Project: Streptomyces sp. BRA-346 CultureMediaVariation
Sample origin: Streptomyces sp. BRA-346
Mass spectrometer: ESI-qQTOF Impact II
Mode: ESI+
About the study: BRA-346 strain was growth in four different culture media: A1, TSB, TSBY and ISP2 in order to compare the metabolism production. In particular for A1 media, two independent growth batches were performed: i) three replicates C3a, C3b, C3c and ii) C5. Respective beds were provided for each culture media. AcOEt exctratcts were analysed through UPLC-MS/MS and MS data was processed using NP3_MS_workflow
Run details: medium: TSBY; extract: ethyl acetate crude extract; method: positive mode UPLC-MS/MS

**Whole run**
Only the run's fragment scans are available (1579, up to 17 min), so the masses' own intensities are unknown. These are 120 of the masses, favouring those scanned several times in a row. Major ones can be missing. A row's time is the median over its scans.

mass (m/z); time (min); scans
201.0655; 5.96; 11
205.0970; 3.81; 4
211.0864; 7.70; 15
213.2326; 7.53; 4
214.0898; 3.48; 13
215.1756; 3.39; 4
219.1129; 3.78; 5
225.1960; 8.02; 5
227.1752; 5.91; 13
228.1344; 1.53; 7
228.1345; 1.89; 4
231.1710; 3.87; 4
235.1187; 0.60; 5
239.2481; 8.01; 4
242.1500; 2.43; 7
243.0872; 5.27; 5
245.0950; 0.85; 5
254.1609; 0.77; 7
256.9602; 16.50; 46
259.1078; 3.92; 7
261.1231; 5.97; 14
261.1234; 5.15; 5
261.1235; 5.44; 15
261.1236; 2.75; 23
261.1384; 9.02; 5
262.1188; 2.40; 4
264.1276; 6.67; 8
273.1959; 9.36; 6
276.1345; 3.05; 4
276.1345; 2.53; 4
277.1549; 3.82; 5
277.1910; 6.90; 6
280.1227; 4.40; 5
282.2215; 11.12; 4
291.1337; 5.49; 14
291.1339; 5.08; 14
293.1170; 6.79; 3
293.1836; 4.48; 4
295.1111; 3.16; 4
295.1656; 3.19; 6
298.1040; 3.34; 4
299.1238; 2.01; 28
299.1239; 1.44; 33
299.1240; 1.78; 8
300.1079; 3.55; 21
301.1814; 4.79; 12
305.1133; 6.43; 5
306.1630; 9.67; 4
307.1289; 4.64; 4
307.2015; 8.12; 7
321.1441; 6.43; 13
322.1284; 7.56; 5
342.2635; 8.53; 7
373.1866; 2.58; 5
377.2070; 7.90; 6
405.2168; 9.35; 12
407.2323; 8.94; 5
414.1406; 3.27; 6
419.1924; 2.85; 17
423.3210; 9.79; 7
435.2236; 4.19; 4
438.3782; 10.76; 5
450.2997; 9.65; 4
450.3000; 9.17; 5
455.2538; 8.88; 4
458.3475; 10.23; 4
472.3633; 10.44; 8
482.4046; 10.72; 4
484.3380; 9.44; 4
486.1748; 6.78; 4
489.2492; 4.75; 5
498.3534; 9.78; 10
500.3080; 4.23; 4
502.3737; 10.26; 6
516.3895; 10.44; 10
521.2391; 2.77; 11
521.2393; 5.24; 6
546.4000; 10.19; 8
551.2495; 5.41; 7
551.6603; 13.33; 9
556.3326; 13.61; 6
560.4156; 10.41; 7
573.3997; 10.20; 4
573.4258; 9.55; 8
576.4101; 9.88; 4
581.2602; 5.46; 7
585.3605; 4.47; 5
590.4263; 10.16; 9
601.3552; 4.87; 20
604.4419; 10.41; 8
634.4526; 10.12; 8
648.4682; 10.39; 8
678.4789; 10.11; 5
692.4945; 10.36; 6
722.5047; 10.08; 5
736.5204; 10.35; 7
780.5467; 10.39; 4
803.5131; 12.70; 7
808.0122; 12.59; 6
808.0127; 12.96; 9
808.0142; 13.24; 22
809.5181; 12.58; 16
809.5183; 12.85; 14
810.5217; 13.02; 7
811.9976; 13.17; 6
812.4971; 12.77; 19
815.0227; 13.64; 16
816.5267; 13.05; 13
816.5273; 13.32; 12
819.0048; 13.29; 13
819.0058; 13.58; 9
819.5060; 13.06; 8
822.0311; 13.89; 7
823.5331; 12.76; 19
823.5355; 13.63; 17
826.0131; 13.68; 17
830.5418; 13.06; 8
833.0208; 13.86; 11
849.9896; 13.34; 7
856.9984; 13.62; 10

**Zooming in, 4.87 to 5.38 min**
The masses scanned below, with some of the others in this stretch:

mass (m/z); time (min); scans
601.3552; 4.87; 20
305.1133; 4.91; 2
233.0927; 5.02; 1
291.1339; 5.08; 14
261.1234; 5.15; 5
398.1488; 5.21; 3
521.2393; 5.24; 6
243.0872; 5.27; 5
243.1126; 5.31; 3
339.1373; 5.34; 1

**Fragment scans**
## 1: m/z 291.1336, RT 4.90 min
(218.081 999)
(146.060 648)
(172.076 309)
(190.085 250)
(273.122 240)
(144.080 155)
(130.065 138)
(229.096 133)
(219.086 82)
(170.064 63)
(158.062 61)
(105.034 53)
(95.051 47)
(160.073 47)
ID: Likely formula C15H18N2O4 ([M+H]+, ion C15H19N2O4+). (p = 0.75).
Assigned peaks: 105.034: C7H5O+ | 130.065: C9H8N+ | 144.080: C10H10N+ | 146.060: C9H8NO+ | 172.076: C11H10NO+ | 218.081: C12H12NO3+ (loss of C3H7NO) | 229.096: C13H13N2O2+ (loss of C2H6O2) | 273.122: C15H17N2O3+ (loss of H2O)

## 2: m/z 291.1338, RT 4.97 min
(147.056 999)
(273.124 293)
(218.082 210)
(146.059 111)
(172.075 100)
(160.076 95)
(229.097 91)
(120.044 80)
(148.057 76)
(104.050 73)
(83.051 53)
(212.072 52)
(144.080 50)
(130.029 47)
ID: Likely formula C15H18N2O4 ([M+H]+, ion C15H19N2O4+). (p = 0.88).
Assigned peaks: 104.050: C7H6N+ | 120.044: C7H6NO+ | 144.080: C10H10N+ | 147.056: C8H7N2O+ | 160.076: C10H10NO+ | 172.075: C11H10NO+ | 218.082: C12H12NO3+ (loss of C3H7NO) | 229.097: C13H13N2O2+ (loss of C2H6O2) | 273.124: C15H17N2O3+ (loss of H2O)

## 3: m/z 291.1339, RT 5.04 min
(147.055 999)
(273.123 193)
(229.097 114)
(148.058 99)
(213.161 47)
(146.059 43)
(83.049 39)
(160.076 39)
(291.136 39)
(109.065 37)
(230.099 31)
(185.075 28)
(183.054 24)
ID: Likely formula C15H18N2O4 ([M+H]+, ion C15H19N2O4+). (p = 0.89).
Assigned peaks: 147.055: C8H7N2O+ | 229.097: C13H13N2O2+ (loss of C2H6O2) | 273.123: C15H17N2O3+ (loss of H2O) | 291.136: C15H19N2O4+ (precursor)

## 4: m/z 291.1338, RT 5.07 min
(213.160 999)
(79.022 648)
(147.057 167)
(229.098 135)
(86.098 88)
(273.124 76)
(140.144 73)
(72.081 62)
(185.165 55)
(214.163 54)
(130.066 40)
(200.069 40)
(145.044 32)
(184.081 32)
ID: Composition C15H19N2O4+; not identified further. This scan alone may not settle the call. Some main peaks are unassigned, so the spectrum may be mixed.

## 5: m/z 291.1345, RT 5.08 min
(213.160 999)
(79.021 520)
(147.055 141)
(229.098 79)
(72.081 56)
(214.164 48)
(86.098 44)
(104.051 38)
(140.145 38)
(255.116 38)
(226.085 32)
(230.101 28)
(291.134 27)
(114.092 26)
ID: Composition C15H19N2O4+; not identified further. This scan alone may not settle the call. Some main peaks are unassigned, so the spectrum may be mixed.

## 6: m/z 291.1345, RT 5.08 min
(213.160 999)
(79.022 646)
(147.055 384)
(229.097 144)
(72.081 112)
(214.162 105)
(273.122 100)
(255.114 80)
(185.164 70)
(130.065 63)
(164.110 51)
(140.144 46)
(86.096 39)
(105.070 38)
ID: Composition C15H19N2O4+; not identified further. This scan alone may not settle the call. Some main peaks are unassigned, so the spectrum may be mixed.

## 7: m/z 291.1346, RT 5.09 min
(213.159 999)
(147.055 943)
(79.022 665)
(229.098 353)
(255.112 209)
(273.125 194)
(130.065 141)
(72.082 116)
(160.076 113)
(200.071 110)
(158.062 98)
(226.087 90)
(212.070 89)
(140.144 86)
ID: Likely formula C15H18N2O4 ([M+H]+, ion C15H19N2O4+). This scan alone may not settle the call. (p = 0.82).
Assigned peaks: 72.082: C4H10N+ | 130.065: C9H8N+ | 147.055: C8H7N2O+ | 160.076: C10H10NO+ | 200.071: C12H10NO2+ (loss of C3H9NO2) | 212.070: C13H10NO2+ | 226.087: C14H12NO2+ | 229.098: C13H13N2O2+ (loss of C2H6O2) | 255.112: C15H15N2O2+ (loss of 2 H2O)

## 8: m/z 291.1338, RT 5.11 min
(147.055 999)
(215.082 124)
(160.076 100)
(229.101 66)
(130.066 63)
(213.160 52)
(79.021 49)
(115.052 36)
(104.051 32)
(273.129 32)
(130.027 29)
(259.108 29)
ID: Likely formula C15H18N2O4 ([M+H]+, ion C15H19N2O4+). (p = 0.87).
Assigned peaks: 130.066: C9H8N+ | 147.055: C8H7N2O+ | 160.076: C10H10NO+ | 215.082: C12H11N2O2+ (loss of C3H8O2)

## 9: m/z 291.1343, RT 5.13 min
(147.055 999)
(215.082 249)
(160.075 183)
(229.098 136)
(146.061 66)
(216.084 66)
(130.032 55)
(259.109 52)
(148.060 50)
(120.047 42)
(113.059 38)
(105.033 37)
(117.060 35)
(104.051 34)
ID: Likely formula C15H18N2O4 ([M+H]+, ion C15H19N2O4+). (p = 0.86).
Assigned peaks: 146.061: C9H8NO+ | 147.055: C8H7N2O+ | 160.075: C10H10NO+ | 215.082: C12H11N2O2+ (loss of C3H8O2) | 229.098: C13H13N2O2+ (loss of C2H6O2) | 259.109: C14H15N2O3+ (loss of CH4O)

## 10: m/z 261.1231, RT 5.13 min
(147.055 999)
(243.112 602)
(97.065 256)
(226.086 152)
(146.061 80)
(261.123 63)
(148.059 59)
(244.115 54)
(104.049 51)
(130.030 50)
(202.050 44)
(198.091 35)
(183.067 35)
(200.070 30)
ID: Composition C14H17N2O3+; not identified further. (p = 1.00). Likely class: Diazanaphthalenes.
Assigned peaks: 97.065: C6H9O+ | 104.049: C7H6N+ | 146.061: C9H8NO+ | 147.055: C8H7N2O+ | 202.050: C11H8NO3+ (loss of C3H9N) | 226.086: C14H12NO2+ (loss of H2O + NH3) | 243.112: C14H15N2O2+ (loss of H2O) | 261.123: C14H17N2O3+ (precursor)

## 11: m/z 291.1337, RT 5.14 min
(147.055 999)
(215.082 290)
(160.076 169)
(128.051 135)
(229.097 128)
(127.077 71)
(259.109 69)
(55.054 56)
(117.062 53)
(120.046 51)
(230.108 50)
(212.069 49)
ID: Likely formula C15H18N2O4 ([M+H]+, ion C15H19N2O4+). (p = 0.87).
Assigned peaks: 55.054: C4H7+ | 128.051: C9H6N+ | 147.055: C8H7N2O+ | 160.076: C10H10NO+ | 215.082: C12H11N2O2+ (loss of C3H8O2) | 229.097: C13H13N2O2+ (loss of C2H6O2) | 259.109: C14H15N2O3+ (loss of CH4O)

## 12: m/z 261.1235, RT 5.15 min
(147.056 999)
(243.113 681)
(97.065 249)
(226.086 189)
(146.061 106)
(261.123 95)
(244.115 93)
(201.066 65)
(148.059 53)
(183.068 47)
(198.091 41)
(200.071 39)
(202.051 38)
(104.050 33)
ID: Composition C14H17N2O3+; not identified further. (p = 1.00).
Assigned peaks: 97.065: C6H9O+ | 146.061: C9H8NO+ | 147.056: C8H7N2O+ | 198.091: C13H12NO+ (loss of CH5NO2) | 201.066: C11H9N2O2+ (loss of C3H8O) | 226.086: C14H12NO2+ (loss of H2O + NH3) | 243.113: C14H15N2O2+ (loss of H2O) | 261.123: C14H17N2O3+ (precursor)

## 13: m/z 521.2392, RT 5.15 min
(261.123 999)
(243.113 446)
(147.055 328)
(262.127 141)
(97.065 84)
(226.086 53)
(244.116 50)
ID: Composition C28H33N4O6+; not identified further. (p = 0.94).
Assigned peaks: 97.065: C6H9O+ | 147.055: C8H7N2O+ | 226.086: C14H12NO2+ | 243.113: C14H15N2O2+ | 261.123: C14H17N2O3+

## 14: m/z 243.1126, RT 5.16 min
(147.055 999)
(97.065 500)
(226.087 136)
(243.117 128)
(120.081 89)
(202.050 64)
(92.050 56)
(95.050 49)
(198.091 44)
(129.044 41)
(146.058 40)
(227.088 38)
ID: Composition C14H15N2O2+; not identified further. (p = 0.99).
Assigned peaks: 92.050: C6H6N+ | 95.050: C6H7O+ | 97.065: C6H9O+ | 120.081: C8H10N+ | 147.055: C8H7N2O+ (loss of C6H8O) | 198.091: C13H12NO+ (loss of CH3NO) | 226.087: C14H12NO2+ (loss of NH3)

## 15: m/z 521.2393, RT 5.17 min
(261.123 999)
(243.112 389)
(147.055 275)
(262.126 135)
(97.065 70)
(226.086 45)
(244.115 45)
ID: Composition C28H33N4O6+; not identified further. (p = 0.94).
Assigned peaks: 97.065: C6H9O+ | 147.055: C8H7N2O+ | 226.086: C14H12NO2+ | 243.112: C14H15N2O2+ | 261.123: C14H17N2O3+

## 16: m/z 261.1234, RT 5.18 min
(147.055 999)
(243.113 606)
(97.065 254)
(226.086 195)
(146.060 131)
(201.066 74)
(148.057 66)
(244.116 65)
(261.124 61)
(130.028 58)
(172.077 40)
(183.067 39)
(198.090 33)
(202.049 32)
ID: Composition C14H17N2O3+; not identified further. (p = 1.00).
Assigned peaks: 97.065: C6H9O+ | 146.060: C9H8NO+ | 147.055: C8H7N2O+ | 201.066: C11H9N2O2+ (loss of C3H8O) | 226.086: C14H12NO2+ (loss of H2O + NH3) | 243.113: C14H15N2O2+ (loss of H2O) | 261.124: C14H17N2O3+ (precursor)

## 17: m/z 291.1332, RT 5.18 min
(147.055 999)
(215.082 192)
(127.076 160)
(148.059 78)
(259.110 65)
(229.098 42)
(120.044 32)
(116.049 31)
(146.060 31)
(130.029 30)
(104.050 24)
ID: Likely formula C15H18N2O4 ([M+H]+, ion C15H19N2O4+). (p = 0.87).
Assigned peaks: 127.076: C7H11O2+ | 147.055: C8H7N2O+ | 215.082: C12H11N2O2+ (loss of C3H8O2) | 229.098: C13H13N2O2+ (loss of C2H6O2)

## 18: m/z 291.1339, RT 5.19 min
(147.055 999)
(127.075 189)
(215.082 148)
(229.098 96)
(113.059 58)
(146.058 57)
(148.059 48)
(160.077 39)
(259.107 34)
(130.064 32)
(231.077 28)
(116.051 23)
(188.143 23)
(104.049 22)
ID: Likely formula C15H18N2O4 ([M+H]+, ion C15H19N2O4+). (p = 0.87).
Assigned peaks: 113.059: C6H9O2+ | 127.075: C7H11O2+ | 147.055: C8H7N2O+ | 215.082: C12H11N2O2+ (loss of C3H8O2) | 229.098: C13H13N2O2+ (loss of C2H6O2)

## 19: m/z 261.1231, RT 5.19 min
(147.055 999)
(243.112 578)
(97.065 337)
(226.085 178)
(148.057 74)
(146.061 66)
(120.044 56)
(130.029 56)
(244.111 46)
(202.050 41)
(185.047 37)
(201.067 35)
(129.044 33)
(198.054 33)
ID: Composition C14H17N2O3+; not identified further. (p = 1.00).
Assigned peaks: 97.065: C6H9O+ | 120.044: C7H6NO+ | 146.061: C9H8NO+ | 147.055: C8H7N2O+ | 202.050: C11H8NO3+ (loss of C3H9N) | 226.085: C14H12NO2+ (loss of H2O + NH3) | 243.112: C14H15N2O2+ (loss of H2O)

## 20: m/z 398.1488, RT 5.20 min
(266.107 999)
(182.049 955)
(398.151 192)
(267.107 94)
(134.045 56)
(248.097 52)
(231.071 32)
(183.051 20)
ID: Likely 2-Methylthioribosyl-trans-zeatin, CSc1nc(NCC=C(C)CO)c2ncn(C3OC(CO)C(O)C3O)c2n1 (C16H23N5O5S, [M+H]+). (p = 0.70).
Assigned peaks: 134.045: C4H8NO4+ | 182.049: C6H8N5S+ | 248.097: C11H14N5S+ | 266.107: C11H16N5OS+ (piece *n1cnc2c(NCC=C(C)CO)nc(SC)nc21) | 398.151: C16H24N5O5S+ (precursor)
Possible structures for C16H23N5O5S [M+H]+ (probability): 2-Methylthioribosyl-trans-zeatin, CSc1nc(NCC=C(C)CO)c2ncn(C3OC(CO)C(O)C3O)c2n1, p=0.70 | something else, p=0.30

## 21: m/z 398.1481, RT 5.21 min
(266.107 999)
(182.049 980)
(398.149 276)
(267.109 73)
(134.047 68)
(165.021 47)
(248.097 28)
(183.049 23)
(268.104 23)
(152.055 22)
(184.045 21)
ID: [M+H]+ of C16H23N5O5S; best candidate, uncertain: 2-Methylthioribosyl-trans-zeatin, CSc1nc(NCC=C(C)CO)c2ncn(C3OC(CO)C(O)C3O)c2n1. (p = 0.70).
Assigned peaks: 134.047: C5H4N5+ | 165.021: C5H9O4S+ | 182.049: C6H8N5S+ | 266.107: C11H16N5OS+ | 398.149: C16H24N5O5S+ (precursor)
Possible structures for C16H23N5O5S [M+H]+ (probability): 2-Methylthioribosyl-trans-zeatin, CSc1nc(NCC=C(C)CO)c2ncn(C3OC(CO)C(O)C3O)c2n1, p=0.70 | something else, p=0.30

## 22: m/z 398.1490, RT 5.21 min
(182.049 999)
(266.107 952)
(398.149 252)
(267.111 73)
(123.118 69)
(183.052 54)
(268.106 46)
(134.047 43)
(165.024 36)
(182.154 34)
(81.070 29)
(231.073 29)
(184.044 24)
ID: [M+H]+ of C16H23N5O5S; best candidate, uncertain: 2-Methylthioribosyl-trans-zeatin, CSc1nc(NCC=C(C)CO)c2ncn(C3OC(CO)C(O)C3O)c2n1. (p = 0.69).
Assigned peaks: 134.047: C5H4N5+ | 266.107: C11H16N5OS+ | 398.149: C16H24N5O5S+ (precursor)
Possible structures for C16H23N5O5S [M+H]+ (probability): 2-Methylthioribosyl-trans-zeatin, CSc1nc(NCC=C(C)CO)c2ncn(C3OC(CO)C(O)C3O)c2n1, p=0.69 | something else, p=0.31

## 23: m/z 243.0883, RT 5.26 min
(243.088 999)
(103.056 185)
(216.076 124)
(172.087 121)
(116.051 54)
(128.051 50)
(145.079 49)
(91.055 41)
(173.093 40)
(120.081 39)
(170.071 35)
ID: Low-mass fragments fit 172.087 C10H10N3+, 170.071 C10H8N3+, 120.081 C8H10N+, 91.055 C7H7+. Formula: undetermined. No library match.

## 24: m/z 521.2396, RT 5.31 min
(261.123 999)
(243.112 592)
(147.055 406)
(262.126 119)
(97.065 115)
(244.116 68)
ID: Composition C28H33N4O6+; not identified further. (p = 0.94).
Assigned peaks: 97.065: C6H9O+ | 147.055: C8H7N2O+ | 243.112: C14H15N2O2+ | 261.123: C14H17N2O3+

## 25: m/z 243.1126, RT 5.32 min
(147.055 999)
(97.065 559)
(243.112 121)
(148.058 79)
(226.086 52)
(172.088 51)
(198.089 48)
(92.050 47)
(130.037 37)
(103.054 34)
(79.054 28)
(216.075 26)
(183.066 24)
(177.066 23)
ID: Composition C14H15N2O2+; not identified further. (p = 0.99).
Assigned peaks: 92.050: C6H6N+ | 97.065: C6H9O+ | 147.055: C8H7N2O+ (loss of C6H8O) | 226.086: C14H12NO2+ (loss of NH3) | 243.112: C14H15N2O2+ (precursor)

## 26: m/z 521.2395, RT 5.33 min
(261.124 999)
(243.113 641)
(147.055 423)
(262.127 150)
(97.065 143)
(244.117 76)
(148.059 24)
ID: Composition C28H33N4O6+; not identified further. (p = 0.94).
Assigned peaks: 97.065: C6H9O+ | 147.055: C8H7N2O+ | 243.113: C14H15N2O2+ | 261.124: C14H17N2O3+

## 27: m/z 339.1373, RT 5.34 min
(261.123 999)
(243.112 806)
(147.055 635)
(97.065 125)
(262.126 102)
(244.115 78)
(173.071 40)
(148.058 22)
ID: Tentative formulas, best first: C16H23N2O4S+ 0.77. Top candidate: [M+H]+ of C16H22N2O4S. Assuming C16H23N2O4S+: assigned product ions: 261.123 C14H17N2O3+, 243.112 C14H15N2O2+, 173.071 C10H9N2O+, 147.055 C8H7N2O+, 97.065 C6H9O+. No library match.

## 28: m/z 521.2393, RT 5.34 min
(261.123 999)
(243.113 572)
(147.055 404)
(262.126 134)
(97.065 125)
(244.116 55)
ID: Composition C28H33N4O6+; not identified further. (p = 0.94).
Assigned peaks: 97.065: C6H9O+ | 147.055: C8H7N2O+ | 243.113: C14H15N2O2+ | 261.123: C14H17N2O3+

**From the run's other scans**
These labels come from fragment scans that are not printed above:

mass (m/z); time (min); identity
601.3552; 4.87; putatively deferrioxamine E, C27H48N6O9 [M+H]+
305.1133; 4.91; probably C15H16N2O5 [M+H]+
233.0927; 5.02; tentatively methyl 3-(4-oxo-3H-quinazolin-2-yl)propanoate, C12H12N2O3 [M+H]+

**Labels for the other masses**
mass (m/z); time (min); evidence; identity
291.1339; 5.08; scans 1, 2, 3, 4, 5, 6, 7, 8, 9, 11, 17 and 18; probably C15H18N2O4 [M+H]+
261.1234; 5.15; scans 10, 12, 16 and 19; C14H17N2O3+
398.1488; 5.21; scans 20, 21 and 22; likely 2-Methylthioribosyl-trans-zeatin, C16H23N5O5S [M+H]+
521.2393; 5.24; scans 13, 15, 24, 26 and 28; C28H33N4O6+
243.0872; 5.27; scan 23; unknown
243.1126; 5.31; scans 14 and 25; C14H15N2O2+
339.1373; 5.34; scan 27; unknown